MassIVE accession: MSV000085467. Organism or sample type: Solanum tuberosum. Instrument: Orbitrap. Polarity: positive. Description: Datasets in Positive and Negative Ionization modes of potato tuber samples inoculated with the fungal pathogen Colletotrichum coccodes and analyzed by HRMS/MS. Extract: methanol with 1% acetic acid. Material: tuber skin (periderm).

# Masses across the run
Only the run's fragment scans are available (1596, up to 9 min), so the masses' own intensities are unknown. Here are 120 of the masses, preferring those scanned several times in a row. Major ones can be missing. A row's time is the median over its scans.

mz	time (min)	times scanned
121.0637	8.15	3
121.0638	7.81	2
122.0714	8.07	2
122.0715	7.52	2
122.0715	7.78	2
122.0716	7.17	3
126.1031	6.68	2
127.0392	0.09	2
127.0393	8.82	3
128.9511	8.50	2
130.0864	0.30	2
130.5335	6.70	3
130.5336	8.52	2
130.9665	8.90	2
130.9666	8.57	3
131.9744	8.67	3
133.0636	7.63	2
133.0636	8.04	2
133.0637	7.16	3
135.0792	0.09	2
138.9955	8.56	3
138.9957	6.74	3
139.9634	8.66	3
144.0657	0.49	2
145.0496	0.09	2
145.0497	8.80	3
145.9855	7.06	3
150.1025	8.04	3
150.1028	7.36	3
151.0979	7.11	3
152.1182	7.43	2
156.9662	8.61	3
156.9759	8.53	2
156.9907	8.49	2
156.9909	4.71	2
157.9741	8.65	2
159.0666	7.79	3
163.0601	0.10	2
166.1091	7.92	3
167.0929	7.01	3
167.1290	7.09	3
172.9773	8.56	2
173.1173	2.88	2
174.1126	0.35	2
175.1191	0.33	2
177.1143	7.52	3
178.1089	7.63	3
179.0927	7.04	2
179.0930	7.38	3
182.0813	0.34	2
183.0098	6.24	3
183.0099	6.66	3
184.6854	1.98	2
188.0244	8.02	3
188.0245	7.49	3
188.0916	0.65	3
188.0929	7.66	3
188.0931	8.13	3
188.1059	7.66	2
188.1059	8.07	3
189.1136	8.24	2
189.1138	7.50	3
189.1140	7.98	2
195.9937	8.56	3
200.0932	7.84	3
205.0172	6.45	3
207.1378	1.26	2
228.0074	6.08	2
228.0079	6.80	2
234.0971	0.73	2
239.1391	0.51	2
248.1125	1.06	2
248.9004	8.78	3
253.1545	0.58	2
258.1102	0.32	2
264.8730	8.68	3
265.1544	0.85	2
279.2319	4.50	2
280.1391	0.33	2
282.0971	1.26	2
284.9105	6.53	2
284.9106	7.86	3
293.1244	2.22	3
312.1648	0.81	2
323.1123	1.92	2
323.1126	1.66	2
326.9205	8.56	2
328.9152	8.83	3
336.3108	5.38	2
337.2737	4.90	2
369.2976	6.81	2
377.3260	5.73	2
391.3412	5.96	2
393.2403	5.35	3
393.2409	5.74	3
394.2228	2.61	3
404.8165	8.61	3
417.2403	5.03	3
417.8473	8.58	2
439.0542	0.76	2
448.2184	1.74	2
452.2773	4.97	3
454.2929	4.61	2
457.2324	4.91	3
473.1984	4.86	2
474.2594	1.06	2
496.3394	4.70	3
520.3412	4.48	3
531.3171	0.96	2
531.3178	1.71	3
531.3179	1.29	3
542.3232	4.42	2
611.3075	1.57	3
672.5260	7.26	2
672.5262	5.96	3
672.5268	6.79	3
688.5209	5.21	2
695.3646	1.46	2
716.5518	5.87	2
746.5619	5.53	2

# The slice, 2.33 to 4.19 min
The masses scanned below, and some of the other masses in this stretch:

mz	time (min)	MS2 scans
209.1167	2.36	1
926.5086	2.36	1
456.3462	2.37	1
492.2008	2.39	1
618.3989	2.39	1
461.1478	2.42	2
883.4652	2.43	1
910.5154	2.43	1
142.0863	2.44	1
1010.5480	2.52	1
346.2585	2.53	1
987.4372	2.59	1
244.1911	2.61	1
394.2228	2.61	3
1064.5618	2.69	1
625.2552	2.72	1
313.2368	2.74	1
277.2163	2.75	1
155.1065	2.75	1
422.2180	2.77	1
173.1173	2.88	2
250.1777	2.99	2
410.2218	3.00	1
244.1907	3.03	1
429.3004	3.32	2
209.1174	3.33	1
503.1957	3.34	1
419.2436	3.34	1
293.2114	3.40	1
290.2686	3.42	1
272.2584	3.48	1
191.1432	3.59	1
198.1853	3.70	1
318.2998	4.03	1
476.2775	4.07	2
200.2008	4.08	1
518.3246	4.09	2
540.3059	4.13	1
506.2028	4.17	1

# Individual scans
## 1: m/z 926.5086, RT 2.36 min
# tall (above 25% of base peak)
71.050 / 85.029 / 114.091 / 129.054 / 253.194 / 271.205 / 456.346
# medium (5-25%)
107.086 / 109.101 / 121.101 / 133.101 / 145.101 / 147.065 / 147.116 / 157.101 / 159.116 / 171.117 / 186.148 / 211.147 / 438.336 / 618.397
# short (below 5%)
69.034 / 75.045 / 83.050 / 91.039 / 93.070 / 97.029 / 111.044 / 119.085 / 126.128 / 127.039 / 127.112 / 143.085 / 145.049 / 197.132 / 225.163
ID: Ion formula probably C47H76NO17+.
Candidates for C47H75NO17 [M+H]+, with the chance of each:
CC(=O)N1CC(C)CCC12OC1CC3C4CC=C5CC(OC6OC(CO)C(O)C(OC7OC(CO)C(O)C(O)C7O)C6OC6OC(C)C(O)C(O)C6O)CCC5(C)C4CCC3(C)C1C2C (in silico) (11%)
CC(=O)OCC1OC(OC2C(CO)OC(OC3CCC4(C)C(=CCC5C4CCC4(C)C5CC5OC6(CCC(C)CN6)C(C)C54)C3)C(OC3OC(C)C(O)C(O)C3O)C2O)C(O)C(O)C1O (3%)
none of these (86%)
Annotated peaks:
71.050 = C4H7O+
75.045 = C3H7O2+
83.050 = C5H7O+
85.029 = C4H5O2+
97.029 = C5H5O2+
107.086 = C8H11+
109.101 = C8H13+
111.044 = C6H7O2+
114.091 = C6H12NO+
121.101 = C9H13+
126.128 = C8H16N+
127.039 = C6H7O3+
129.054 = C6H9O3+
133.101 = C10H13+
145.049 = C6H9O4+
145.101 = C11H13+
147.065 = C6H11O4+
147.116 = C11H15+
157.101 = C12H13+
159.116 = C12H15+
171.117 = C13H15+
186.148 = C10H20NO2+
211.147 = C16H19+
253.194 = C19H25+
271.205 = C19H27O+
438.336 = C29H44NO2+
456.346 = C29H46NO3+

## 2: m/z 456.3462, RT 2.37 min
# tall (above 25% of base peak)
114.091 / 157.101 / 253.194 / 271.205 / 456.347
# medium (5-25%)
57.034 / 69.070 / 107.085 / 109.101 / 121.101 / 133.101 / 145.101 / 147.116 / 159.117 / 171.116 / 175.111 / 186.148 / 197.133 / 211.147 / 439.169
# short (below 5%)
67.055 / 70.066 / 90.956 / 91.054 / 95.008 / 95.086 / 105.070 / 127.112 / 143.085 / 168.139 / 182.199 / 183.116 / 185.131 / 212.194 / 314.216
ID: [M+H]+ of C29H45NO3; best candidate, uncertain: N-Acetylsolasodine, CC(=O)N1CC(C)CCC12OC1CC3C4CC=C5CC(O)CCC5(C)C4CCC3(C)C1C2C.
Candidates for C29H45NO3 [M+H]+, with the chance of each:
N-Acetylsolasodine, CC(=O)N1CC(C)CCC12OC1CC3C4CC=C5CC(O)CCC5(C)C4CCC3(C)C1C2C (55%)
CC(=O)NCC(C)CCC1=C(C)C2C(CC3C4CC=C5CC(O)CCC5(C)C4CCC32C)O1 (5%)
none of these (40%)
Annotated peaks:
57.034 = C3H5O+
67.055 = C5H7+
69.070 = C5H9+
91.054 = C7H7+
95.086 = C7H11+
105.070 = C8H9+
107.085 = C8H11+
109.101 = C8H13+
114.091 = C6H12NO+
121.101 = C9H13+
133.101 = C10H13+
143.085 = C11H11+
145.101 = C11H13+
147.116 = C11H15+
157.101 = C12H13+
159.117 = C12H15+
168.139 = C10H18NO+
175.111 = C12H15O+
197.133 = C15H17+
253.194 = C19H25+
271.205 = C19H27O+
456.347 = C29H46NO3+ precursor

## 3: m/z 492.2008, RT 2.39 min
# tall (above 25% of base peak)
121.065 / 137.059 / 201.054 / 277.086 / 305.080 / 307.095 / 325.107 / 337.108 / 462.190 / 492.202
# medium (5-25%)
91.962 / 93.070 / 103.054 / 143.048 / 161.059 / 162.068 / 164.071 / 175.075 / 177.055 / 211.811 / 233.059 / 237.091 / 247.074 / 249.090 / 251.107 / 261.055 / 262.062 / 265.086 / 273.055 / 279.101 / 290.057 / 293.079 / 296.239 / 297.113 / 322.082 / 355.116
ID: [M+H]+ of C28H29NO7; best candidate, uncertain: COc1cc(C2Oc3c(OC)cc(C=CC(=O)NCCc4ccc(O)cc4)cc3C2CO)ccc1O.
Candidates for C28H29NO7 [M+H]+, with the chance of each:
COc1cc(C2Oc3c(OC)cc(C=CC(=O)NCCc4ccc(O)cc4)cc3C2CO)ccc1O (53%)
none of these (47%)
Annotated peaks:
93.070 = C7H9+
103.054 = C8H7+
121.065 = C8H9O+
137.059 = C8H9O2+
161.059 = C10H9O2+
164.071 = C9H10NO2+
175.075 = C11H11O2+
177.055 = C10H9O3+
201.054 = C12H9O3+
233.059 = C16H9O2+
237.091 = C16H13O2+
249.090 = C17H13O2+
251.107 = C17H15O2+
261.055 = C17H9O3+
265.086 = C17H13O3+
277.086 = C18H13O3+
279.101 = C18H15O3+
290.057 = C18H10O4+•
297.113 = C18H17O4+
305.080 = C19H13O4+
325.107 = C19H17O5+
337.108 = C20H17O5+
462.190 = C27H28NO6+
492.202 = C28H30NO7+ precursor

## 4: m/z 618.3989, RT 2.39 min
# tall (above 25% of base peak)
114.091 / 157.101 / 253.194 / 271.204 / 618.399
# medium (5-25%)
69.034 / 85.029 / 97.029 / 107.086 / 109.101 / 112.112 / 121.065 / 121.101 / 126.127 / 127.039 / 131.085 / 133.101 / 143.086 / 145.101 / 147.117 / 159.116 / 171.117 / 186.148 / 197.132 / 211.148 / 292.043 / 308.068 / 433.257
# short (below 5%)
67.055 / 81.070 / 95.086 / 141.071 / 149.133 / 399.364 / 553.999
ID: C35H56NO8+; most likely C35H55NO8 as [M+H]+. No structure assigned.
Candidates for C35H55NO8 [M+H]+, with the chance of each:
CC(=O)N1CC(C)CCC12OC1CC3C4CC=C5CC(OC6OC(CO)C(O)C(O)C6O)CCC5(C)C4CCC3(C)C1C2C (in silico) (21%)
none of these (79%)
Annotated peaks:
67.055 = C5H7+
69.034 = C4H5O+
81.070 = C6H9+
85.029 = C4H5O2+
95.086 = C7H11+
97.029 = C5H5O2+
107.086 = C8H11+
109.101 = C8H13+
112.112 = C7H14N+
114.091 = C6H12NO+
121.065 = C8H9O+
121.101 = C9H13+
126.127 = C8H16N+
127.039 = C6H7O3+
131.085 = C10H11+
133.101 = C10H13+
143.086 = C11H11+
145.101 = C11H13+
147.117 = C11H15+
149.133 = C11H17+
157.101 = C12H13+
159.116 = C12H15+
171.117 = C13H15+
186.148 = C10H20NO2+
197.132 = C15H17+
211.148 = C16H19+
399.364 = C28H47O+
433.257 = C25H37O6+
618.399 = C35H56NO8+ precursor

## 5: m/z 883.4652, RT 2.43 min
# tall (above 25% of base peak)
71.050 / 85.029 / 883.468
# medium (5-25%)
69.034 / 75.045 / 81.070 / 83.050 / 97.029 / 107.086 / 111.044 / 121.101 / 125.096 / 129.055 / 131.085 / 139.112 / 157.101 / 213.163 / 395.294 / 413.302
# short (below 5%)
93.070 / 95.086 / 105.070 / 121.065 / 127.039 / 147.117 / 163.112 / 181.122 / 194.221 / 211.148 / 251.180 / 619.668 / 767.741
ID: Fragments with one fitting formula: 157.101 C12H13+, 147.117 C11H15+, 131.085 C10H11+, 121.101 C9H13+, 121.065 C8H9O+, 107.086 C8H11+, 105.070 C8H9+, 97.029 C5H5O2+, 95.086 C7H11+, 93.070 C7H9+, 85.029 C4H5O2+, 83.050 C5H7O+, 81.070 C6H9+, 75.045 C3H7O2+, 71.050 C4H7O+, 69.034 C4H5O+.

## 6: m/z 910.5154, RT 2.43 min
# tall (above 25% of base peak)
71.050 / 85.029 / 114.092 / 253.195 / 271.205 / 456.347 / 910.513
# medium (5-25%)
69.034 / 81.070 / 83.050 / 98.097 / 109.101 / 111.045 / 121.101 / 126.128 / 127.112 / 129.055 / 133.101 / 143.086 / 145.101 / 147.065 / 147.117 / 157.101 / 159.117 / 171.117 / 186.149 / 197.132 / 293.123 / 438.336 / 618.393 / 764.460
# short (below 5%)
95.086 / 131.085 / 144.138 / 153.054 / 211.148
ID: C47H76NO16+; most likely C47H75NO16 as [M+H]+. No structure assigned.
Candidates for C47H75NO16 [M+H]+, with the chance of each:
CC(=O)OC1CC(C)CN2C3CC4C5CC=C6CC(OC7OC(CO)C(OC8OC(C)C(O)C(O)C8O)C(O)C7OC7OC(C)C(O)C(O)C7O)CCC6(C)C5CCC4(C)C3C(C)C12 (25%)
CC(=O)N1CC(C)CCC12OC1CC3C4CC=C5CC(OC6OC(CO)C(OC7OC(C)C(O)C(O)C7O)C(O)C6OC6OC(C)C(O)C(O)C6O)CCC5(C)C4CCC3(C)C1C2C (in silico) (11%)
none of these (64%)
Annotated peaks:
69.034 = C4H5O+
71.050 = C4H7O+
81.070 = C6H9+
83.050 = C5H7O+
85.029 = C4H5O2+
95.086 = C7H11+
98.097 = C6H12N+
109.101 = C8H13+
111.045 = C6H7O2+
114.092 = C6H12NO+
121.101 = C9H13+
126.128 = C8H16N+
127.112 = C8H15O+
129.055 = C6H9O3+
131.085 = C10H11+
133.101 = C10H13+
143.086 = C11H11+
144.138 = C8H18NO+
145.101 = C11H13+
147.065 = C6H11O4+
147.117 = C11H15+
157.101 = C12H13+
159.117 = C12H15+
171.117 = C13H15+
186.149 = C10H20NO2+
197.132 = C15H17+
253.195 = C19H25+
271.205 = C19H27O+
293.123 = C12H21O8+
438.336 = C29H44NO2+
456.347 = C29H46NO3+
764.460 = C41H66NO12+
910.513 = C47H76NO16+ precursor

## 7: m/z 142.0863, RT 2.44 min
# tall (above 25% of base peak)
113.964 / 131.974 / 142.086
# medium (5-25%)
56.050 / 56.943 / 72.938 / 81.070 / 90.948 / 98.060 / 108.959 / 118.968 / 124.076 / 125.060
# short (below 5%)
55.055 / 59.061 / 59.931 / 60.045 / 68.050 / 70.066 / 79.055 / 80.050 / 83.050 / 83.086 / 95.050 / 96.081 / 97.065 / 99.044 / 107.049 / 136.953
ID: Composition C7H12NO2+; not identified further.

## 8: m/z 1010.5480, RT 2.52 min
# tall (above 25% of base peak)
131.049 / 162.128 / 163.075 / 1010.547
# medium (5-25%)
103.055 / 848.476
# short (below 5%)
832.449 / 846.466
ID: Fragments with one fitting formula: 162.128 C11H16N+, 103.055 C8H7+.

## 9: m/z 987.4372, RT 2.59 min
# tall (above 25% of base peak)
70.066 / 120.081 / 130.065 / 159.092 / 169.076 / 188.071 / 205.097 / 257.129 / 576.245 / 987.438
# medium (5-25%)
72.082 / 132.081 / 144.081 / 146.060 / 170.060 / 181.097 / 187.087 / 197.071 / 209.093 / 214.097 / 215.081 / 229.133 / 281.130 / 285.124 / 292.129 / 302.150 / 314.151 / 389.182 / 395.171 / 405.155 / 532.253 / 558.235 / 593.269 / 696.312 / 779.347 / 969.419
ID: Ion formula probably C51H59N10O11+.
Annotated peaks:
70.066 = C4H8N+
72.082 = C4H10N+
120.081 = C8H10N+
130.065 = C9H8N+
132.081 = C9H10N+
144.081 = C10H10N+
146.060 = C9H8NO+
159.092 = C10H11N2+
169.076 = C11H9N2+
170.060 = C11H8NO+
181.097 = C9H13N2O2+
187.087 = C11H11N2O+
188.071 = C11H10NO2+
197.071 = C12H9N2O+
205.097 = C11H13N2O2+
209.093 = C10H13N2O3+
214.097 = C12H12N3O+
215.081 = C12H11N2O2+
229.133 = C14H17N2O+
257.129 = C15H17N2O2+
281.130 = C17H17N2O2+
285.124 = C16H17N2O3+
292.129 = C14H18N3O4+
302.150 = C16H20N3O3+
314.151 = C17H20N3O3+
987.438 = C51H59N10O11+ precursor

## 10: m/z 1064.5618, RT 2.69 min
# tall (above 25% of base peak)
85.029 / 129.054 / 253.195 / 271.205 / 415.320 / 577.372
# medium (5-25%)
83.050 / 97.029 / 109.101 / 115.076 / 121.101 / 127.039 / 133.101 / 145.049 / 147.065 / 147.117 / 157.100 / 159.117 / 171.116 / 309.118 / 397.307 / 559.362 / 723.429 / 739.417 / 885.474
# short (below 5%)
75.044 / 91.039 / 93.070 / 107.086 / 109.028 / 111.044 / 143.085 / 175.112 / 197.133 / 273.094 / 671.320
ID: Tentatively CC1=C(CCC(C)COC2OC(CO)C(O)C(O)C2O)OC2CC3C4CC=C5CC(OC6OC(CO)C(OC7OC(CO)C(O)C(O)C7O)C(O)C6OC6OC(C)C(O)C(O)C6O)CCC5(C)C4CCC3(C)C12 or a related isomer (C51H82O22, [M+NH4]+). Class: Steroids and steroid derivatives.
Candidates for C51H82O22 [M+NH4]+, with the chance of each:
CC1=C(CCC(C)COC2OC(CO)C(O)C(O)C2O)OC2CC3C4CC=C5CC(OC6OC(CO)C(OC7OC(CO)C(O)C(O)C7O)C(O)C6OC6OC(C)C(O)C(O)C6O)CCC5(C)C4CCC3(C)C12 (16%)
Pseudoprotogracillin, CC1=C(CCC(C)COC2OC(CO)C(O)C(O)C2O)OC2CC3C4CC=C5CC(OC6OC(CO)C(O)C(OC7OC(CO)C(O)C(O)C7O)C6OC6OC(C)C(O)C(O)C6O)CCC5(C)C4CCC3(C)C12 (7%)
CC1=C(CCC(C)COC2OC(CO)C(O)C(O)C2O)OC2CC3C4CC=C5CC(OC6OC(CO)C(O)C(O)C6OC6OC(C)C(OC7OC(CO)C(O)C(O)C7O)C(O)C6O)CCC5(C)C4CCC3(C)C12 (4%)
none of these (73%)
Annotated peaks:
83.050 = C5H7O+
85.029 = C4H5O2+
91.039 = C3H7O3+
93.070 = C7H9+
97.029 = C5H5O2+
107.086 = C8H11+
109.101 = C8H13+
111.044 = C6H7O2+
115.076 = C6H11O2+
121.101 = C9H13+
127.039 = C6H7O3+
129.054 = C6H9O3+
133.101 = C10H13+
143.085 = C11H11+
145.049 = C6H9O4+
147.065 = C6H11O4+
147.117 = C11H15+
159.117 = C12H15+
171.116 = C13H15+
175.112 = C12H15O+
253.195 = C19H25+
271.205 = C19H27O+
309.118 = C12H21O9+
415.320 = C27H43O3+
723.429 = C39H63O12+

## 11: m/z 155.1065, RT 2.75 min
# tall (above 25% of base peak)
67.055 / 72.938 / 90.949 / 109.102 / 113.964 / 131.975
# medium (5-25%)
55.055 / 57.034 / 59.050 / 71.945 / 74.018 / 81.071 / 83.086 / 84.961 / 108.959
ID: C9H15O2+; most likely C9H14O2 as [M+H]+. No structure assigned. Some main peaks are unassigned, so the spectrum may be mixed.

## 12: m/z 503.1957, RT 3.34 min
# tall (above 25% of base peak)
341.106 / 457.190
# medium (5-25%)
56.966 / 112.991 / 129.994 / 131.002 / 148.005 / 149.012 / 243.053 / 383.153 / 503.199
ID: Mass differences fit CH2O2 to 457.190. Candidate ion formulas, none certain: C24H31N4O6S+, score 0.14.

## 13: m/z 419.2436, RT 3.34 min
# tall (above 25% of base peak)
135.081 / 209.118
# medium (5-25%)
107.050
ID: Likely CC(C)OCC(O)COc1ccc(C(C)(C)c2ccc(OCC(O)CO)cc2)cc1 (C24H34O6, [M+H]+).
Candidates for C24H34O6 [M+H]+, with the chance of each:
CC(C)OCC(O)COc1ccc(C(C)(C)c2ccc(OCC(O)CO)cc2)cc1 (72%)
none of these (28%)
Annotated peaks:
107.050 = C7H7O+
135.081 = C9H11O+
209.118 = C12H17O3+

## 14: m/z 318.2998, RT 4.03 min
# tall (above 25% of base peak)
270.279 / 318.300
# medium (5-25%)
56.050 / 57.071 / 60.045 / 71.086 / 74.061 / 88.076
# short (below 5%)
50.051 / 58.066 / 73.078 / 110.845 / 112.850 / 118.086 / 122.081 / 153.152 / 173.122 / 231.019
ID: Tentatively N,N-bis(2-hydroxyethyl)tetradecan-1-amine oxide, CCCCCCCCCCCCCC[N+]([O-])(CCO)CCO or a related isomer (C18H39NO3, [M+H]+).
Annotated peaks:
56.050 = C3H6N+
57.071 = C4H9+
58.066 = C3H8N+
60.045 = C2H6NO+
71.086 = C5H11+
74.061 = C3H8NO+
88.076 = C4H10NO+
118.086 = C5H12NO2+
122.081 = C4H12NO3+
270.279 = C17H36NO+
318.300 = C18H40NO3+ precursor

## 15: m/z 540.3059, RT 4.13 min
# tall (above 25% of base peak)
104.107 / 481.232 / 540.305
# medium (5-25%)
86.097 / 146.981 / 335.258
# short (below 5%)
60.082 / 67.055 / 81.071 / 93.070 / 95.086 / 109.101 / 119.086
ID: C26H48NNaO7P+; most likely C26H48NO7P as [M+Na]+. No structure assigned.
Annotated peaks:
81.071 = C6H9+
86.097 = C5H12N+
104.107 = C5H14NO+
146.981 = C2H5NaO4P+
481.232 = C23H39NaO7P+
540.305 = C26H48NNaO7P+ precursor

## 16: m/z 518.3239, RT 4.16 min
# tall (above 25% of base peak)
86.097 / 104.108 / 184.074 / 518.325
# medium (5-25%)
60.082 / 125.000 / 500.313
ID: Elutes with scan 15, and the two masses fit one molecule, C26H48NO7P, as [M+Na]+ there and [M+H]+ here. Fragments are those of a lysophosphatidylcholine. Mass fits LPC 18:3, C26H48NO7P, as [M+H]+.
Annotated peaks:
60.082 = C3H10N+
86.097 = C5H12N+
104.108 = C5H14NO+
125.000 = C2H6O4P+
184.074 = C5H15NO4P+
500.313 = C26H47NO6P+
518.325 = C26H49NO7P+ precursor

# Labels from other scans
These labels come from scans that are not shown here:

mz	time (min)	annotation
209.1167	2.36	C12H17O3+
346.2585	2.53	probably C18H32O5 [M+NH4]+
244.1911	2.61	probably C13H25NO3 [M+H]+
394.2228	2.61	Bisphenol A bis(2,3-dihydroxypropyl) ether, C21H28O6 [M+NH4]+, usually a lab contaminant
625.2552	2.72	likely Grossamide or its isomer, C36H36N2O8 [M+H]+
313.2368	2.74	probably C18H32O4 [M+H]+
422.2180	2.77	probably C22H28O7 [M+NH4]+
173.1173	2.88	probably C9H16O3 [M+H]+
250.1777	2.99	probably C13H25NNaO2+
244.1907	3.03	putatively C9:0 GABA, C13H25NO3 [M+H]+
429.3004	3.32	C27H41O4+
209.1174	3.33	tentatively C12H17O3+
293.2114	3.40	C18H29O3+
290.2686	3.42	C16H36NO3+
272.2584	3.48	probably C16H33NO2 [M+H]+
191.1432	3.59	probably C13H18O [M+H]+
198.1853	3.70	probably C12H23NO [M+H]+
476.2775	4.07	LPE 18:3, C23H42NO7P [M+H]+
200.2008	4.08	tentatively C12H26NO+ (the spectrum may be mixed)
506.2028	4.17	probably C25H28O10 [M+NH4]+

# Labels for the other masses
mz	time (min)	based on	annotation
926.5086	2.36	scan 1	tentatively C47H76NO17+
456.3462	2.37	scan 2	tentatively N-Acetylsolasodine, C29H45NO3 [M+H]+
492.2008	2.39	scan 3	tentatively COc1cc(C2Oc3c(OC)cc(C=CC(=O)NCCc4ccc(O)cc4)cc3C2CO)ccc1O, C28H29NO7 [M+H]+
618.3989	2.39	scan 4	probably C35H55NO8 [M+H]+
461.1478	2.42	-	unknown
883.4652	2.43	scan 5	unknown
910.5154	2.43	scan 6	probably C47H75NO16 [M+H]+
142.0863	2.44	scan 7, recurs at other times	probably C7H12NO2+ (perhaps background, or a peak's tail)
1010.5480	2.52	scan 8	unknown
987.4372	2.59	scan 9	tentatively C51H59N10O11+
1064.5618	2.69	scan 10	tentatively CC1=C(CCC(C)COC2OC(CO)C(O)C(O)C2O)OC2CC3C4CC=C5CC(OC6OC(CO)C(OC7OC(CO)C(O)C(O)C7O)C(O)C6OC6OC(C)C(O)C(O)C6O)CCC5(C)C4CCC3(C)C12 or an isomer, C51H82O22 [M+NH4]+
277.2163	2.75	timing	probably [M+H-2H2O]+ of the molecule that gives 313.2368 (C18H32O4)
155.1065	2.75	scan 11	probably C9H14O2 [M+H]+ (the spectrum may be mixed)
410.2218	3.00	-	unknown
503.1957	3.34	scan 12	unknown
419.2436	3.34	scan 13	likely CC(C)OCC(O)COc1ccc(C(C)(C)c2ccc(OCC(O)CO)cc2)cc1, C24H34O6 [M+H]+, usually a lab contaminant
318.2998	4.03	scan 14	tentatively N,N-bis(2-hydroxyethyl)tetradecan-1-amine oxide or an isomer, C18H39NO3 [M+H]+, usually a lab contaminant
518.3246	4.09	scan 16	LPC 18:3, C26H48NO7P [M+H]+
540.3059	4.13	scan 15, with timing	probably [M+Na]+ of the molecule that gives 518.3246 (LPC 18:3)

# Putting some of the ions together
- At 2.74 min, 2 masses probably come from one molecule, C18H32O4: 313.2368 [M+H]+ and 277.2163 [M+H-2H2O]+.
- At 4.09 min, 2 masses probably come from one molecule, LPC 18:3 (C26H48NO7P): 518.3246 [M+H]+ and 540.3059 [M+Na]+.